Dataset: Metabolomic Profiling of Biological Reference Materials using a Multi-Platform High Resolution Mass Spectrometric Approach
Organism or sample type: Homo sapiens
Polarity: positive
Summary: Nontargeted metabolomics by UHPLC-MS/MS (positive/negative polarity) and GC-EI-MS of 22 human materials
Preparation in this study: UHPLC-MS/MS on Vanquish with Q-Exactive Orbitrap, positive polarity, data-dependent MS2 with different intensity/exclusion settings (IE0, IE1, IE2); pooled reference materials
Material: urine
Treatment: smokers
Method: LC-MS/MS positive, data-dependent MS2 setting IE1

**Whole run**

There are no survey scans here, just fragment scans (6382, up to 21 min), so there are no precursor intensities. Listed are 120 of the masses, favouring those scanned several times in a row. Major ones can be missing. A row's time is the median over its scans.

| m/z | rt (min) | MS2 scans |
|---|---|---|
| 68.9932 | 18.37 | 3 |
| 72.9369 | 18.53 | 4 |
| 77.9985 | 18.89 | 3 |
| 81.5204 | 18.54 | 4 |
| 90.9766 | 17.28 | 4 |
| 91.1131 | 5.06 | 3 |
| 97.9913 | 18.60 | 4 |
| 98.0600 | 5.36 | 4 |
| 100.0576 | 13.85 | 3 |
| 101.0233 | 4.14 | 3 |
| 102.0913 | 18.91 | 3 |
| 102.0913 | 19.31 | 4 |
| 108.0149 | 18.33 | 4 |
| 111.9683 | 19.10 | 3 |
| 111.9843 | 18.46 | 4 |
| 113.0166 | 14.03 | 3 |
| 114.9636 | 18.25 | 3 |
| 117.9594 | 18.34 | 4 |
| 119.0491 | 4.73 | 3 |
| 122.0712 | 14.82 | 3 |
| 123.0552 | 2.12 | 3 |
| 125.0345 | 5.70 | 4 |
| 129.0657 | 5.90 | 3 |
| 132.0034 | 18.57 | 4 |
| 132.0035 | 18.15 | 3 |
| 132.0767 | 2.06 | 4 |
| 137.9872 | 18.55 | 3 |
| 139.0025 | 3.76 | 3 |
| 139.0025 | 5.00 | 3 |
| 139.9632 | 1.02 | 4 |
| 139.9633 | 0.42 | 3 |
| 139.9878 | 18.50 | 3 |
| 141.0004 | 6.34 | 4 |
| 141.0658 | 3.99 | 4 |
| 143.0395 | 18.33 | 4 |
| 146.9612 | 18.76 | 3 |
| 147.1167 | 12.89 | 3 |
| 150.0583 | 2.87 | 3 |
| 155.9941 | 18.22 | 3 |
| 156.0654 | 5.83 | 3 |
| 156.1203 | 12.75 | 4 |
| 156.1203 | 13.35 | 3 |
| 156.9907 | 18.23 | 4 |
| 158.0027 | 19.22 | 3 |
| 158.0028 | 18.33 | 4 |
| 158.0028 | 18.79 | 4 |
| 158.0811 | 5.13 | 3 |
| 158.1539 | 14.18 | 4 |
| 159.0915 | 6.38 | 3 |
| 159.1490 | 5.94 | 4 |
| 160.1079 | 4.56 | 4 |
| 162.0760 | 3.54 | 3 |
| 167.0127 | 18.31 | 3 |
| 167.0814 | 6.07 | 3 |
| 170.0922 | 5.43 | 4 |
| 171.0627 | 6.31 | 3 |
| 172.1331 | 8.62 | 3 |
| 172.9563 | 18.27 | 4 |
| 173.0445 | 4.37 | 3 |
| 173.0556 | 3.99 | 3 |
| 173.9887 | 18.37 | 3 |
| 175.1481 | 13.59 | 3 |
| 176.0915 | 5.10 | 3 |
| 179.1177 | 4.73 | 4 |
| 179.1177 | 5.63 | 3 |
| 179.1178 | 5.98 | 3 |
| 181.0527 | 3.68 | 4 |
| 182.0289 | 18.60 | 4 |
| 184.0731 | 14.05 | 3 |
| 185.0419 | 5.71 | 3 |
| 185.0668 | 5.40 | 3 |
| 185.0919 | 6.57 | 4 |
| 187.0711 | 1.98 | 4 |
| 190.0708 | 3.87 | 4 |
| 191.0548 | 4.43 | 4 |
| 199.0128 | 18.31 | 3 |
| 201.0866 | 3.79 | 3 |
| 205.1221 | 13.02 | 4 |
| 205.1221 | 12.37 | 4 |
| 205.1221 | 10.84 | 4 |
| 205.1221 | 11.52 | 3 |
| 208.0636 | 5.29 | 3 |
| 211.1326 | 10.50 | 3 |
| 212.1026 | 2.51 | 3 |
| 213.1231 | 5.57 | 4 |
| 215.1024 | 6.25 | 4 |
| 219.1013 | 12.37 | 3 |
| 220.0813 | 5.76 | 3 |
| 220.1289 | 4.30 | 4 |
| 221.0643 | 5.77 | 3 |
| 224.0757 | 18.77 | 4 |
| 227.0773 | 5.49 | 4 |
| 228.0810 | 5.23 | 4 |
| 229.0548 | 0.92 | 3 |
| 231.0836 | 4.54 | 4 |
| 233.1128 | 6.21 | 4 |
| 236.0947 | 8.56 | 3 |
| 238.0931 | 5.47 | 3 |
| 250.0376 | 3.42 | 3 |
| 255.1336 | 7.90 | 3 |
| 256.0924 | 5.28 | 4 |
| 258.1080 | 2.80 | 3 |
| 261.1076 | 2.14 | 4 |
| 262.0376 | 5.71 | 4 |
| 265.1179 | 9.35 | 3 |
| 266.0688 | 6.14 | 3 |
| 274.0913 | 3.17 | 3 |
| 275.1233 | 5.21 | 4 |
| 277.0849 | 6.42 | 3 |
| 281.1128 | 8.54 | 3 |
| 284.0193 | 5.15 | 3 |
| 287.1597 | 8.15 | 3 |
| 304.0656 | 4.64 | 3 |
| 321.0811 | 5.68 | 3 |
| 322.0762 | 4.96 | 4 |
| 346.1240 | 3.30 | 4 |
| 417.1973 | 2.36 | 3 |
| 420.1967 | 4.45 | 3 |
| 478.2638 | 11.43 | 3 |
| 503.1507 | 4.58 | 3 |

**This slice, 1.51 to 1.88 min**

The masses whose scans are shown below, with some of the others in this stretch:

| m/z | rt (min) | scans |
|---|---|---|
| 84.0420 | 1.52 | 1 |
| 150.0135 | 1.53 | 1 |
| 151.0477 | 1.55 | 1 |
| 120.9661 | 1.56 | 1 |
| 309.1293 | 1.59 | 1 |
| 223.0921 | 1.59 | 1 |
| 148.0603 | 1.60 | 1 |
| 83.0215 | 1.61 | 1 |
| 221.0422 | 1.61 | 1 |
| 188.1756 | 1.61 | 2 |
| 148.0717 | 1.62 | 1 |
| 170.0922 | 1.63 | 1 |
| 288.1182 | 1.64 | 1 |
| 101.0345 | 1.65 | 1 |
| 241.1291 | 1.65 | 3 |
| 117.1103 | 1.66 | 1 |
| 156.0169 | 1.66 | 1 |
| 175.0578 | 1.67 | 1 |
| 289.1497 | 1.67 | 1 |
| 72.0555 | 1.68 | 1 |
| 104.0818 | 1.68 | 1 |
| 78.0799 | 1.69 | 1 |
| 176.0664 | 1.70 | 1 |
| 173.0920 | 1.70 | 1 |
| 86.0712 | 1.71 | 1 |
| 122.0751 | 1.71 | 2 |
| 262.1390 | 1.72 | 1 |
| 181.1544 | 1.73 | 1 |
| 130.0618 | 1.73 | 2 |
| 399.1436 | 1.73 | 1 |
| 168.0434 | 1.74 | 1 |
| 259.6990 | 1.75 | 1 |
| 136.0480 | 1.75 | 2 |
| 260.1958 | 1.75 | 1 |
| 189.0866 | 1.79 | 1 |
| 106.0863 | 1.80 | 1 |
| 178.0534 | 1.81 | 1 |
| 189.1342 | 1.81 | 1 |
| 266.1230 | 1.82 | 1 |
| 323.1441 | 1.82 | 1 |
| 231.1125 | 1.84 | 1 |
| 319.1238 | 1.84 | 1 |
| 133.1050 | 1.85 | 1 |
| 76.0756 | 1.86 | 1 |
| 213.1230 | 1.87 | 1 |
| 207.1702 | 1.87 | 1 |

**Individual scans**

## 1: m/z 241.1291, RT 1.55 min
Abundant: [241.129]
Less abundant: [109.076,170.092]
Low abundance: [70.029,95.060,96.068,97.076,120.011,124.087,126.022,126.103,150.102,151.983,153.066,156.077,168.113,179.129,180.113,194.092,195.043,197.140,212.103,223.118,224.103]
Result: Neutral formula C10H16N4O3 ([M+H]+); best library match Anserine, SMILES C(=O)(O)C(Cc1cncn1C)N=C(O)CCN. Class: Organic acids and derivatives > Peptidomimetics.
Annotated peaks: 241.129: C10H17N4O3+ (precursor); 224.103: C10H14N3O3+ (loss of NH3); 223.118: C10H15N4O2+ (loss of H2O); 212.103: C9H14N3O3+ (loss of CH3N); 197.140: C9H17N4O+ (loss of CO2); 194.092: C9H12N3O2+ (loss of CH5NO); 180.113: C9H14N3O+ (loss of CH3NO2); 179.129: C9H15N4+ (loss of CH2O3); 170.092: C7H12N3O2+ (loss of C3H5NO); 168.113: C8H14N3O+ (loss of C2H3NO2); 153.066: C7H9N2O2+ (loss of C3H8N2O); 150.102: C8H12N3+ (loss of C2H5NO3); 126.103: C6H12N3+ (loss of C4H5NO3); 124.087: C6H10N3+ (loss of C4H7NO3); 109.076: C6H9N2+ (loss of C4H8N2O3); 97.076: C5H9N2+ (loss of C5H8N2O3); 95.060: C5H7N2+ (loss of C5H10N2O3)

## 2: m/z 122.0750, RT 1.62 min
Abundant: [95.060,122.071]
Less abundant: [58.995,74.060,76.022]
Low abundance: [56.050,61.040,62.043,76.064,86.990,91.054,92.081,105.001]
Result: No annotation.

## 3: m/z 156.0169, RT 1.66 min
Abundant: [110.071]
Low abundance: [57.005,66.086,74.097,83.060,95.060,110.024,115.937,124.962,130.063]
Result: By mass alone: 110.024 C5H4NO2+.

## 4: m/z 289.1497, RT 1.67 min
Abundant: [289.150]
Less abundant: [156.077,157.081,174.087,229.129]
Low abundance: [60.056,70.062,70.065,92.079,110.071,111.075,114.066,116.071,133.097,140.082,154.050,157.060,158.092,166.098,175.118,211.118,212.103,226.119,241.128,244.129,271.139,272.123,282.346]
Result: Likely formula C11H20N4O5 ([M+H]+, ion C11H21N4O5+).
Candidates for C11H20N4O5 [M+H]+, with the chance of each: NC(CCCN=C1NC(=O)C(CC(O)CO)N1)C(=O)O, p=0.49; CC1(C(O)CO)NC(=NCCCC(N)C(=O)O)NC1=O, p=0.06; other, p=0.45
Annotated peaks: 289.150: C11H21N4O5+ (precursor); 272.123: C11H18N3O5+ (loss of NH3); 271.139: C11H19N4O4+ (loss of H2O); 244.129: C10H18N3O4+ (loss of CH3NO); 229.129: C9H17N4O3+ (loss of C2H4O2); 226.119: C10H16N3O3+ (loss of CH5NO2); 175.118: C6H15N4O2+ (loss of C5H6O3); 174.087: C6H12N3O3+ (loss of C5H9NO2); 166.098: C8H12N3O+ (loss of C3H9NO4); 158.092: C6H12N3O2+ (loss of C5H9NO3); 156.077: C6H10N3O2+ (loss of C5H11NO3); 140.082: C6H10N3O+ (loss of C5H11NO4); 116.071: C5H10NO2+ (loss of C6H11N3O3); 114.066: C4H8N3O+ (loss of C7H13NO4); 110.071: C5H8N3+ (loss of C6H13NO5); 70.065: C4H8N+

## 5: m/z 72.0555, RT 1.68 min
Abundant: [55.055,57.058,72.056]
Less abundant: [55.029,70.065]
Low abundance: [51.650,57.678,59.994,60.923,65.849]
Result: Ion formula probably C2H6N3+. A better scan would help confirm this.

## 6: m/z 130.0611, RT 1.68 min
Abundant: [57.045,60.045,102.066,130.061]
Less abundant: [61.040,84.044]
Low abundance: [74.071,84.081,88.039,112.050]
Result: The ion is C4H8N3O2+. May be an in-source fragment.
Annotated peaks: 130.061: C4H8N3O2+ (precursor); 102.066: C3H8N3O+ (loss of CO); 60.045: C2H6NO+ (loss of C2H2N2O); 57.045: C2H5N2+ (loss of C2H3NO2)

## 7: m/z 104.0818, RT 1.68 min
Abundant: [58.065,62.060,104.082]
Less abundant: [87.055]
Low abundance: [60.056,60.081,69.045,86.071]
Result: Likely formula C3H9N3O ([M+H]+, ion C3H10N3O+). Class: Organonitrogen compounds.
Candidates for C3H9N3O [M+H]+, with the chance of each: 2-(2-hydroxyethyl)guanidine, NC(N)=NCCO, p=0.43; other, p=0.57
Annotated peaks: 104.082: C3H10N3O+ (precursor); 87.055: C3H7N2O+ (loss of NH3); 62.060: C2H8NO+ (loss of CH2N2)

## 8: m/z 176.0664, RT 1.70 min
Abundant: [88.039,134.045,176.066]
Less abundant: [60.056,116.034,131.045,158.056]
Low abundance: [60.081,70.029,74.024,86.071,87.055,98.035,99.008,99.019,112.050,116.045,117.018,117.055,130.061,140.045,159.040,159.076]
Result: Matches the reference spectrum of Guanidinosuccinate. Formula C5H9N3O4, ion [M+H]+, structure N=C(N)NC(CC(=O)O)C(=O)O.
Annotated peaks: 176.066: C5H10N3O4+ (precursor); 159.040: C5H7N2O4+ (loss of NH3); 158.056: C5H8N3O3+ (loss of H2O); 140.045: C5H6N3O2+ (loss of 2 H2O); 134.045: C4H8NO4+ (loss of CH2N2); 131.045: C4H7N2O3+ (loss of CH3NO); 130.061: C4H8N3O2+ (loss of CH2O2); 117.018: C4H5O4+ (loss of CH5N3); 116.045: C3H6N3O2+ (loss of C2H4O2); 116.034: C4H6NO3+ (loss of CH4N2O); 112.050: C4H6N3O+ (loss of CH2O2 + H2O); 99.019: C3H3N2O2+ (loss of C2H7NO2); 99.008: C4H3O3+ (loss of CH7N3O); 98.035: C3H4N3O+ (loss of C2H6O3); 88.039: C3H6NO2+ (loss of C2H4N2O2); 87.055: C3H7N2O+ (loss of C2H3NO3); 86.071: C3H8N3+ (loss of C2H2O4); 74.024: C2H4NO2+ (loss of C3H6N2O2); 70.029: C3H4NO+ (loss of C2H6N2O3)

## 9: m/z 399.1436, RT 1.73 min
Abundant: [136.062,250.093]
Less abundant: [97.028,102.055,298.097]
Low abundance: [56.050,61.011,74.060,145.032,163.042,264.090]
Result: Level 2: S-adenosyl-L-methionine | C15H23N6O5S | [M]+ | C[S+](CCC(N)C(=O)O)CC1OC(n2cnc3c(N)ncnc32)C(O)C1O.
Annotated peaks: 298.097: C11H16N5O3S+ (loss of C4H7NO2); 264.090: C10H18NO5S+ (loss of C5H5N5); 250.093: C10H12N5O3+ (loss of C5H11NO2S); 163.042: C6H11O3S+; 145.032: C6H9O2S+; 136.062: C5H6N5+ protonated adenine; 102.055: C4H8NO2+; 97.028: C5H5O2+; 74.060: C3H8NO+; 56.050: C3H6N+

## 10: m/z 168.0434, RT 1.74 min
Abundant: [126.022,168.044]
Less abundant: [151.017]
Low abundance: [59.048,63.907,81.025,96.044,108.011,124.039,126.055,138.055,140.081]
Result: [M+H]+ of C3H9N3O3S, probably 2-carbamimidamidoethanesulfonic acid, N=C(N)NCCS(=O)(=O)O. Class: Organic sulfonic acids and derivatives.
Candidates for C3H9N3O3S [M+H]+, with the chance of each: 2-carbamimidamidoethanesulfonic acid, N=C(N)NCCS(=O)(=O)O, p=0.71; other, p=0.29
Annotated peaks: 168.044: C3H10N3O3S+ (precursor); 151.017: C3H7N2O3S+ (loss of NH3); 126.022: C2H8NO3S+ (loss of CH2N2); 108.011: C2H6NO2S+ (loss of CH4N2O)

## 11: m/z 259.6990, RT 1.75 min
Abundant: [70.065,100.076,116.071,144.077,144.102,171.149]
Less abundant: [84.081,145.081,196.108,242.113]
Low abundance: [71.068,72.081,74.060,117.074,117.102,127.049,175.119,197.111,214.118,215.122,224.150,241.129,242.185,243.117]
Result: Unknown.

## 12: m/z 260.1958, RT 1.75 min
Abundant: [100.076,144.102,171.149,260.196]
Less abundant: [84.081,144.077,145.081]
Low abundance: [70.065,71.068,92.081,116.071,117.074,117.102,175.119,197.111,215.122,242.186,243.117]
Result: Likely formula C12H25N3O3 ([M+H]+, ion C12H26N3O3+). Class: Carboxylic acids and derivatives.
Candidates for C12H25N3O3 [M+H]+, with the chance of each: CC(=O)NCCCNCCCCNCCC(=O)O (in silico), p=0.22; other, p=0.78
Annotated peaks: 260.196: C12H26N3O3+ (precursor); 171.149: C9H19N2O+ (loss of C3H7NO2); 144.102: C7H14NO2+ (loss of C5H12N2O); 144.077: C5H10N3O2+ (loss of C7H16O); 116.071: C5H10NO2+ (loss of C7H16N2O); 100.076: C5H10NO+ (loss of C7H16N2O2); 84.081: C5H10N+ (loss of C7H16N2O3); 70.065: C4H8N+ (loss of C8H18N2O3)

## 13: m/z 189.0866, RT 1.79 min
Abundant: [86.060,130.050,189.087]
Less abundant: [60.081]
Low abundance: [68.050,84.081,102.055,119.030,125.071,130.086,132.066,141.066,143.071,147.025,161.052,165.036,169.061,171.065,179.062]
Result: Likely formula C7H12N2O4 ([M+H]+, ion C7H13N2O4+).
Candidates for C7H12N2O4 [M+H]+, with the chance of each: O=C(O)CNC(=O)C1CC(O)CN1, p=0.10; other, p=0.90
Annotated peaks: 189.087: C7H13N2O4+ (precursor); 130.050: C5H8NO3+ (loss of C2H5NO); 86.060: C4H8NO+ (loss of C3H5NO3); 68.050: C4H6N+ (loss of C3H7NO4); 60.081: C3H10N+ (loss of C4H3NO4)

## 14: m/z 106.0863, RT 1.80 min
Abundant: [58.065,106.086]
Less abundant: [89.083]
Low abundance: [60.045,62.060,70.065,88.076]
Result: Likely formula C4H11NO2 ([M+H]+, ion C4H12NO2+).
Candidates for C4H11NO2 [M+H]+, with the chance of each: 2-hydroxy-N,N-dimethylethanamine oxide, C[N+](C)([O-])CCO, p=0.49; other, p=0.51
Annotated peaks: 106.086: C4H12NO2+ (precursor); 88.076: C4H10NO+ (loss of H2O); 60.045: C2H6NO+ (loss of C2H6O); 58.065: C3H8N+ (loss of CH4O2)

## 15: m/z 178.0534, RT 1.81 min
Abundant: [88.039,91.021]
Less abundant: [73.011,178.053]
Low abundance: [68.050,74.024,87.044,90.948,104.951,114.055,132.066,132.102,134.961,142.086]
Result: Likely formula C6H11NO3S ([M+H]+, ion C6H12NO3S+). Class: Carboxylic acids and derivatives.
Candidates for C6H11NO3S [M+H]+, with the chance of each: S-(1-Propenyl)-cysteine sulfoxide, CC=C[S+]([O-])CC(N)C(=O)O, p=0.47; 5-methyl-1-oxo-1,4-thiazinane-2-carboxylic acid, CC1C[S+]([O-])C(C(=O)O)CN1, p=0.11; 5-methyl-1-oxido-1,4-thiazinan-1-ium-3-carboxylic acid, CC1C[S+]([O-])CC(C(=O)O)N1, p=0.06; other, p=0.36
Annotated peaks: 178.053: C6H12NO3S+ (precursor); 114.055: C5H8NO2+ (loss of CH4OS); 91.021: C3H7OS+ (loss of C3H5NO2); 88.039: C3H6NO2+ (loss of C3H6OS); 73.011: C3H5S+ (loss of C3H7NO3)

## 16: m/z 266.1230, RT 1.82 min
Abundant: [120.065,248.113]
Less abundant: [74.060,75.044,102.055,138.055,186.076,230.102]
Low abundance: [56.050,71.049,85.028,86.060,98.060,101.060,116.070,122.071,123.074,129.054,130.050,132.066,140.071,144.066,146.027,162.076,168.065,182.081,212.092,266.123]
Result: Likely formula C10H19NO7 ([M+H]+, ion C10H20NO7+).
Annotated peaks: 266.123: C10H20NO7+ (precursor); 248.113: C10H18NO6+ (loss of H2O); 230.102: C10H16NO5+ (loss of 2 H2O); 212.092: C10H14NO4+ (loss of 3 H2O); 186.076: C8H12NO4+; 162.076: C6H12NO4+ (loss of C4H8O3); 144.066: C6H10NO3+ (loss of C4H10O4); 138.055: C7H8NO2+; 120.065: C4H10NO3+ (loss of C6H10O4); 116.070: C5H10NO2+ (loss of C5H10O5); 102.055: C4H8NO2+ (loss of C6H12O5); 98.060: C5H8NO+ (loss of C5H12O6); 85.028: C4H5O2+ (loss of C6H15NO5); 75.044: C3H7O2+ (loss of C7H13NO5); 74.060: C3H8NO+ (loss of C7H12O6)

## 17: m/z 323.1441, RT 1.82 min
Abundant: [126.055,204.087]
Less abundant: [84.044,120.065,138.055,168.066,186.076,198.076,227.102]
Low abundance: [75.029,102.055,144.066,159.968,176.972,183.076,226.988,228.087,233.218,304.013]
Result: Likely formula C12H22N2O8 ([M+H]+, ion C12H23N2O8+).
Candidates for C12H22N2O8 [M+H]+, with the chance of each: 3-O-(N-acetyl-glucosaminyl)-threonine, CC(=O)NC1C(OC(C)C(N)C(=O)O)OC(CO)C(O)C1O, p=0.12; CC(=O)NC1C(O)OC(CO)C(O)C1OC(C)C(N)C(=O)O (in silico), p=0.03; other, p=0.85
Annotated peaks: 228.087: C10H14NO5+; 227.102: C10H15N2O4+; 204.087: C8H14NO5+ (loss of C4H9NO3); 198.076: C9H12NO4+; 186.076: C8H12NO4+ (loss of C4H11NO4); 168.066: C8H10NO3+; 144.066: C6H10NO3+ (loss of C6H13NO5); 138.055: C7H8NO2+; 126.055: C6H8NO2+ (loss of C6H15NO6); 120.065: C4H10NO3+; 102.055: C4H8NO2+; 84.044: C4H6NO+

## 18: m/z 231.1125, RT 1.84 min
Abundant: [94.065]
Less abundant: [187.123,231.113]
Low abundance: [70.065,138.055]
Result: The ion is C13H15N2O2+.
Annotated peaks: 231.113: C13H15N2O2+ (precursor); 187.123: C12H15N2+ (loss of CO2); 138.055: C7H8NO2+ (loss of C6H7N); 94.065: C6H8N+ (loss of C7H7NO2)

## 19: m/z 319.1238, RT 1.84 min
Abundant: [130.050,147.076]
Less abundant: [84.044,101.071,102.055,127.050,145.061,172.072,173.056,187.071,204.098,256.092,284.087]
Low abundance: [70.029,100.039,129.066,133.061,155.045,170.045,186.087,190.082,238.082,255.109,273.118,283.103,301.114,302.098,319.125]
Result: Likely formula C11H18N4O7 ([M+H]+, ion C11H19N4O7+).
Annotated peaks: 319.125: C11H19N4O7+ (precursor); 302.098: C11H16N3O7+ (loss of NH3); 301.114: C11H17N4O6+ (loss of H2O); 284.087: C11H14N3O6+ (loss of H2O + NH3); 283.103: C11H15N4O5+ (loss of 2 H2O); 256.092: C10H14N3O5+ (loss of CH5NO2); 238.082: C10H12N3O4+; 204.098: C7H14N3O4+ (loss of C4H5NO3); 190.082: C6H12N3O4+ (loss of C5H7NO3); 187.071: C7H11N2O4+ (loss of C4H8N2O3); 173.056: C6H9N2O4+ (loss of C5H10N2O3); 172.072: C6H10N3O3+ (loss of C5H9NO4); 170.045: C7H8NO4+ (loss of C4H11N3O3); 155.045: C6H7N2O3+ (loss of C5H12N2O4); 147.076: C5H11N2O3+ (loss of C6H8N2O4); 145.061: C5H9N2O3+ (loss of C6H10N2O4); 130.050: C5H8NO3+ (loss of C6H11N3O4); 127.050: C5H7N2O2+ (loss of C6H12N2O5); 102.055: C4H8NO2+; 101.071: C4H9N2O+; 84.044: C4H6NO+

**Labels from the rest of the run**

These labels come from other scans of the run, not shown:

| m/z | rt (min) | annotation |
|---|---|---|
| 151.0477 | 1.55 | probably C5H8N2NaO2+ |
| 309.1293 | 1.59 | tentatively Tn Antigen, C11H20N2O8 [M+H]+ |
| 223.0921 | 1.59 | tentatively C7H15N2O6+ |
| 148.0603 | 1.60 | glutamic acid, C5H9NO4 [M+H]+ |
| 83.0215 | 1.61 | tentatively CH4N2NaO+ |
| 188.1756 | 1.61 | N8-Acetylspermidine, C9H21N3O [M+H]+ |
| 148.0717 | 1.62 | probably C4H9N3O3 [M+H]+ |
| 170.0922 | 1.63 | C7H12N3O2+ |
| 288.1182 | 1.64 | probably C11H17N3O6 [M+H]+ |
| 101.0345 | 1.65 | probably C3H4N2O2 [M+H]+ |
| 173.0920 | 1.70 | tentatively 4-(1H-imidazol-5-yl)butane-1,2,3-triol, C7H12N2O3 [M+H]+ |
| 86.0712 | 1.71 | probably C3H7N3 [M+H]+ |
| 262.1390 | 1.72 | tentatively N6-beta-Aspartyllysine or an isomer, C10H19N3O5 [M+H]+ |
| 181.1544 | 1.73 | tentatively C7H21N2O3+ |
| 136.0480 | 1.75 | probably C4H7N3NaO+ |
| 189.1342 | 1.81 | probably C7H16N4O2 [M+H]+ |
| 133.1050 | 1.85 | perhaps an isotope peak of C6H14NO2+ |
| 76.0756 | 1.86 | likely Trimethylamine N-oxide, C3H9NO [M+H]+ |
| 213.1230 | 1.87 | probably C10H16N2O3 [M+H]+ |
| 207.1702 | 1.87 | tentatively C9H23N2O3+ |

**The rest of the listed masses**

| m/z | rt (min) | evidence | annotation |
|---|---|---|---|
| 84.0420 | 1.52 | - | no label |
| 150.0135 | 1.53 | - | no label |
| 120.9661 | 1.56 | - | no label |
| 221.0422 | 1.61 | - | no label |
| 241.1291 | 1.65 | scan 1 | putatively Anserine, C10H16N4O3 [M+H]+ |
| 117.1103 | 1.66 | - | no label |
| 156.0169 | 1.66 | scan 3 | no label |
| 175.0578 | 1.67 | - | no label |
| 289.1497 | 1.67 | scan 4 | probably C11H20N4O5 [M+H]+ |
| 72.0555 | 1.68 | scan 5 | tentatively C2H6N3+ |
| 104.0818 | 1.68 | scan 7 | probably C3H9N3O [M+H]+ |
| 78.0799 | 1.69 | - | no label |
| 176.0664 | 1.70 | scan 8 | putatively Guanidinosuccinate, C5H9N3O4 [M+H]+ |
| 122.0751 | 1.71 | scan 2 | no label |
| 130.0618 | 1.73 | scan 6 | C4H8N3O2+ |
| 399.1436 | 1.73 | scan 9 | putatively S-adenosyl-L-methionine, C15H23N6O5S [M]+ |
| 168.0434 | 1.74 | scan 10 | likely 2-carbamimidamidoethanesulfonic acid, C3H9N3O3S [M+H]+ |
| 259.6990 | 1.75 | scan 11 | no label |
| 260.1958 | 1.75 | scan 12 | probably C12H25N3O3 [M+H]+ |
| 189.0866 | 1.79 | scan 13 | probably C7H12N2O4 [M+H]+ |
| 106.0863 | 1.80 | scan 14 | probably C4H11NO2 [M+H]+ |
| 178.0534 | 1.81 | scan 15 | probably C6H11NO3S [M+H]+ |
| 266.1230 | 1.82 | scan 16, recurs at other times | probably C10H19NO7 [M+H]+ (perhaps background, or a peak's tail) |
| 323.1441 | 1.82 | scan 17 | probably C12H22N2O8 [M+H]+ |
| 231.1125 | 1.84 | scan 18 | C13H15N2O2+ |
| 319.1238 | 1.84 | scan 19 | probably C11H18N4O7 [M+H]+ |